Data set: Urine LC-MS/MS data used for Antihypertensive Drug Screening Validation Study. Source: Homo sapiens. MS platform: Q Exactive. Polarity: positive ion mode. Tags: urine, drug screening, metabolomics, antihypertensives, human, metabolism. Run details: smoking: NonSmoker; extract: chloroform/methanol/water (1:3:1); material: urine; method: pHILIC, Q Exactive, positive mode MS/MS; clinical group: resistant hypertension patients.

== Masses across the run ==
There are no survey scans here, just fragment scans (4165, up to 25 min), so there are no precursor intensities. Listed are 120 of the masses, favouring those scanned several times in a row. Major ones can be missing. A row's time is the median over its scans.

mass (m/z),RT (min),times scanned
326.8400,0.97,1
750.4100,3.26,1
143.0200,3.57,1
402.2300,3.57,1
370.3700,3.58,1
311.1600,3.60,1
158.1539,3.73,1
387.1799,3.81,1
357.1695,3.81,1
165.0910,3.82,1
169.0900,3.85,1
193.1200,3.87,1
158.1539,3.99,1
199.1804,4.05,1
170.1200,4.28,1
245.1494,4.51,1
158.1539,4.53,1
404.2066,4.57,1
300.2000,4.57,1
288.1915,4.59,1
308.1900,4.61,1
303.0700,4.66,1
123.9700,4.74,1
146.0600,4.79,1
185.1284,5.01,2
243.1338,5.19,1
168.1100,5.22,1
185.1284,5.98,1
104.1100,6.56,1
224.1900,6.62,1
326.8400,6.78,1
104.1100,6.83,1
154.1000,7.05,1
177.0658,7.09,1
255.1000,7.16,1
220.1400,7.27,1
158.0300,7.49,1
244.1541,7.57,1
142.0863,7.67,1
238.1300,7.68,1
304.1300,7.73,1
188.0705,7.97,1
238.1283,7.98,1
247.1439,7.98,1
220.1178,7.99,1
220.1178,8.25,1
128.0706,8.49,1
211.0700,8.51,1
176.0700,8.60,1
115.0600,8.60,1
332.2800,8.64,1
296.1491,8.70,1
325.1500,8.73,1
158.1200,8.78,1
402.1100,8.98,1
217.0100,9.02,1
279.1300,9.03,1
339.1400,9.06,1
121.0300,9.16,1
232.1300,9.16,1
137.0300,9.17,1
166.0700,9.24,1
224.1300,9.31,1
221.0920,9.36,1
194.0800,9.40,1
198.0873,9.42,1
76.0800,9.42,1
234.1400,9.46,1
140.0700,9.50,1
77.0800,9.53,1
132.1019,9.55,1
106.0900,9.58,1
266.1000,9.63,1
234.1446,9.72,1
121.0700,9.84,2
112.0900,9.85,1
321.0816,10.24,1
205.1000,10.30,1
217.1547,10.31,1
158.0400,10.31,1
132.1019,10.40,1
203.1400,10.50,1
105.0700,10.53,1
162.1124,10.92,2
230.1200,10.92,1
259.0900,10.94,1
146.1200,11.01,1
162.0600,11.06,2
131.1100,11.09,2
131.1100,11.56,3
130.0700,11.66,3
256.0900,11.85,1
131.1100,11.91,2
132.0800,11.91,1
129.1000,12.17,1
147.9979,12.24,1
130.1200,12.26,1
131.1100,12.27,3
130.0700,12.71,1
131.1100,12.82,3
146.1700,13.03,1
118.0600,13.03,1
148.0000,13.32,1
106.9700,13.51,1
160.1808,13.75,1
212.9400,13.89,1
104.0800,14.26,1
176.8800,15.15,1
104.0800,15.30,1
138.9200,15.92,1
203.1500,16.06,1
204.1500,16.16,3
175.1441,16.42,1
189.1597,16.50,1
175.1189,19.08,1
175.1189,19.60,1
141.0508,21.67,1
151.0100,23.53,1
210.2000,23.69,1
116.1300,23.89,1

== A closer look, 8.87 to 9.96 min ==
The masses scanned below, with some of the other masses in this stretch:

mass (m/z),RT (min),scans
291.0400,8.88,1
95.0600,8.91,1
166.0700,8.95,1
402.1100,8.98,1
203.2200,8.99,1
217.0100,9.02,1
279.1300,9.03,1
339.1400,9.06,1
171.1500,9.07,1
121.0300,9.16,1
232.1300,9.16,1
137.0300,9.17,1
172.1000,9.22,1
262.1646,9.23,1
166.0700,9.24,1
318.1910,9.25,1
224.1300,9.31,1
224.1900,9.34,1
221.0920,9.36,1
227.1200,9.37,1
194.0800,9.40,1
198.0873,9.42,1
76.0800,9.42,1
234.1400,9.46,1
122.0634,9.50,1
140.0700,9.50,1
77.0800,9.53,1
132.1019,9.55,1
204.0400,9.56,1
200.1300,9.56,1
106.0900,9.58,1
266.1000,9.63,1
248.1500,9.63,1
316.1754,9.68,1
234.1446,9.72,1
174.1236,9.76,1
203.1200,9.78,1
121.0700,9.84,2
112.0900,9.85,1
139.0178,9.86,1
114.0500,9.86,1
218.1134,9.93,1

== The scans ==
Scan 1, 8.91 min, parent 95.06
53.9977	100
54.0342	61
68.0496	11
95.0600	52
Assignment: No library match. No formula scored well. Fragments with one fitting formula: 68.0496 C4H6N+, 54.0342 C3H4N+.

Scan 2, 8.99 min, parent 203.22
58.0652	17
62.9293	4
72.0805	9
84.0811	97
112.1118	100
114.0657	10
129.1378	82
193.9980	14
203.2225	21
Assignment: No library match. No formula scored well.

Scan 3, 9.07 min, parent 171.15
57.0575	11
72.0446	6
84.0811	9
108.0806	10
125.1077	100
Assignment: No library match. No formula scored well. Fragments with one fitting formula: 125.1077 C7H13N2+, 84.0811 C5H10N+, 72.0446 C3H6NO+.

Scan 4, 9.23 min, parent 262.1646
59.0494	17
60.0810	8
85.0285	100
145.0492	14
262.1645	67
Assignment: acylcarnitine; CAR 5:0;O; C12H23NO5; [M+H]+. The places of the oxygens and of any double bond are not determined.
Peaks: m/z 59.0494 C3H7O+; m/z 60.0810 C3H10N+; m/z 85.0285 C4H5O2+ loss of C8H19NO3; m/z 145.0492 C6H9O4+ loss of C6H15NO; m/z 262.1645 C12H24NO5+ (precursor)

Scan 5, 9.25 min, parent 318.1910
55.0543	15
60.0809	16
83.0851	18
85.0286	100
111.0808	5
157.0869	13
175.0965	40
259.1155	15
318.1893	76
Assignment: Level 2: Suberoyl-L-carnitine | C15H27NO6 | [M+H]+ | C[N+](C)(C)C(CCC(=O)[O-])OC(=O)CCCCCCC(=O)O.
Peaks: m/z 60.0809 C3H10N+ protonated trimethylamine; m/z 83.0851 C6H11+; m/z 85.0286 C4H5O2+; m/z 111.0808 C7H11O+; m/z 157.0869 C8H13O3+ (*C(=O)CCCCCCC(=O)O); m/z 175.0965 C8H15O4+ (*OC(=O)CCCCCCC(=O)O); m/z 318.1893 C15H28NO6+ (precursor)

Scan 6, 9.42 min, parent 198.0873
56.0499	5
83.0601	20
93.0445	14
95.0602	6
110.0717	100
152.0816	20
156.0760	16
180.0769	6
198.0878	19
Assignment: N-Acetylhistidine, C8H11N3O3, [M+H]+, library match (level 2). SMILES CC(=O)NC(Cc1cnc[nH]1)C(=O)O A positional isomer or stereoisomer could give the same spectrum.
Peaks: m/z 56.0499 C3H6N+ loss of C5H6N2O3; m/z 83.0601 C4H7N2+ (*Cc1cnc[nH]1); m/z 93.0445 C5H5N2+ loss of C3H7NO3; m/z 95.0602 C5H7N2+ loss of C3H5NO3; m/z 110.0717 C5H8N3+ histidine immonium; m/z 152.0816 C7H10N3O+ loss of CH2O2; m/z 156.0760 C6H10N3O2+ loss of C2H2O; m/z 180.0769 C8H10N3O2+ loss of H2O; m/z 198.0878 C8H12N3O3+ (precursor)

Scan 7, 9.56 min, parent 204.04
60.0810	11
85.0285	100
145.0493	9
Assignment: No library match. No formula scored well. Fragments with one fitting formula: 85.0285 C4H5O2+. Possible markers: 85.0285 (the acylcarnitine marker).

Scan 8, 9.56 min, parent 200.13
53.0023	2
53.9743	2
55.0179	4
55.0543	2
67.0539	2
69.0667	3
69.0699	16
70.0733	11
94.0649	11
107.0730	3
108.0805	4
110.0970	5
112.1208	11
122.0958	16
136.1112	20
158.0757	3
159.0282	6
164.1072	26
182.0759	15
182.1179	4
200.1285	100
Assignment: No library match. No formula scored well. Fragments with one fitting formula: 69.0699 C5H9+, 55.0543 C4H7+, 55.0179 C3H3O+.

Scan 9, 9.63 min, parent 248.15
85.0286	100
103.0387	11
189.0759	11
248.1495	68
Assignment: [M+H]+ of CAR 4:0;O, C11H21NO5 (rule-based lipid annotation). Only the carbons, unsaturation and extra oxygens of the chain are known.
Peaks: m/z 85.0286 C4H5O2+ loss of C7H17NO3; m/z 103.0387 C4H7O3+ loss of C7H15NO2; m/z 189.0759 C8H13O5+ loss of C3H9N; m/z 248.1495 C11H22NO5+ (precursor)

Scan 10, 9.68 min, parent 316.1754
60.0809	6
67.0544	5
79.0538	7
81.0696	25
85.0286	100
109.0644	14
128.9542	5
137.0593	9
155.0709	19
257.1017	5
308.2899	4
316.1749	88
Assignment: CAR 8:2;O2, C15H25NO6, [M+H]+; acylcarnitine by its class-specific fragments.
Peaks: m/z 60.0809 C3H10N+; m/z 67.0544 C5H7+; m/z 79.0538 C6H7+; m/z 81.0696 C6H9+; m/z 85.0286 C4H5O2+; m/z 109.0644 C7H9O+; m/z 137.0593 C8H9O2+ loss of C7H17NO4; m/z 155.0709 C8H11O3+ loss of C7H15NO3; m/z 257.1017 C12H17O6+ loss of C3H9N; m/z 316.1749 C15H26NO6+ (precursor)

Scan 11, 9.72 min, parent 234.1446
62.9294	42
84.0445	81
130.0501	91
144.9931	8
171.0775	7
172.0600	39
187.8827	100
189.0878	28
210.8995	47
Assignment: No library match. No formula scored well. Fragments with one fitting formula: 130.0501 C5H8NO3+, 84.0445 C4H6NO+. Possible markers: 84.0445 (glutamate or glutamine fragment).

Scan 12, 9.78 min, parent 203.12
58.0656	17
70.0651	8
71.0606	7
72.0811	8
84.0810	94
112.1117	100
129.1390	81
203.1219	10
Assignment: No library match. No formula scored well. Fragments with one fitting formula: 129.1390 C7H17N2+, 112.1117 C7H14N+, 84.0810 C5H10N+, 72.0811 C4H10N+, 71.0606 C3H7N2+, 70.0651 C4H8N+, 58.0656 C3H8N+. Possible markers: 84.0810 (lysine or pipecolate immonium).

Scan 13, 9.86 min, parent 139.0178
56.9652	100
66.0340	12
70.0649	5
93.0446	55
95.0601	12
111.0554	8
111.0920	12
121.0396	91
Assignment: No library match. No formula scored well. Fragments with one fitting formula: 93.0446 C5H5N2+, 66.0340 C4H4N+.

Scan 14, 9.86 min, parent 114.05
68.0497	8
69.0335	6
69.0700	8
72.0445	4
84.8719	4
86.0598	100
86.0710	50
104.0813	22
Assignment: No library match. No formula scored well. Fragments with one fitting formula: 69.0700 C5H9+.

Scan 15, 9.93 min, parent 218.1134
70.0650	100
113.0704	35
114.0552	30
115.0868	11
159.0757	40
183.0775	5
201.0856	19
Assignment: Level 2: Acetylcitrulline | C8H15N3O4 | [M+H]+ | CC(=O)NC(CCCNC(N)=O)C(=O)O.
Peaks: m/z 70.0650 C4H8N+ loss of C4H8N2O4; m/z 113.0704 C5H9N2O+ loss of C3H7NO3; m/z 114.0552 C5H8NO2+ loss of C3H8N2O2; m/z 115.0868 C5H11N2O+ loss of C3H5NO3; m/z 159.0757 C6H11N2O3+ (*C(CCCNC(N)=O)C(=O)O); m/z 183.0775 C8H11N2O3+ loss of H2O + NH3

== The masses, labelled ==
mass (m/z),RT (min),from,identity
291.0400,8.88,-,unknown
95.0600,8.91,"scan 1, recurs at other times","unknown (perhaps background, or a peak's tail)"
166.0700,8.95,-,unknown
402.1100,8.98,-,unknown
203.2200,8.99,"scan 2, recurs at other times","unknown (perhaps background, or a peak's tail)"
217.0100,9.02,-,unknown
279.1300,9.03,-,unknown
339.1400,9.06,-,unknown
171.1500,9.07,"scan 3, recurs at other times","unknown (perhaps background, or a peak's tail)"
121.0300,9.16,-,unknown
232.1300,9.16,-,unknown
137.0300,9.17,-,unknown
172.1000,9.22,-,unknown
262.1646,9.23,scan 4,"CAR 5:0;O, C12H23NO5 [M+H]+"
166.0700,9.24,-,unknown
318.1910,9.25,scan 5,"putatively Suberoyl-L-carnitine, C15H27NO6 [M+H]+"
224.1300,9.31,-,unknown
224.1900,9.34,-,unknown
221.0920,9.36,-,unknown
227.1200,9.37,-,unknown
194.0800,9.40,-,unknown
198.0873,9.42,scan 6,"putatively N-Acetylhistidine, C8H11N3O3 [M+H]+"
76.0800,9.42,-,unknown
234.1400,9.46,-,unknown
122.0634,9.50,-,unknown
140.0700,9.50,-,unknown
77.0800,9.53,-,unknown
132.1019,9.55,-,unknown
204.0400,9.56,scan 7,unknown
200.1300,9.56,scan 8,unknown
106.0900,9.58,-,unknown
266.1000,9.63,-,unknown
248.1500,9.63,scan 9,"CAR 4:0;O, C11H21NO5 [M+H]+"
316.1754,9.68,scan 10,"CAR 8:2;O2, C15H25NO6 [M+H]+"
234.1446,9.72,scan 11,unknown
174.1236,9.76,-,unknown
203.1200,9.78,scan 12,unknown
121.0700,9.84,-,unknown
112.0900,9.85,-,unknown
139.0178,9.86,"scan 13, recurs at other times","unknown (perhaps background, or a peak's tail)"
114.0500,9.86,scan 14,unknown
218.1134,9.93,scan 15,"putatively Acetylcitrulline, C8H15N3O4 [M+H]+"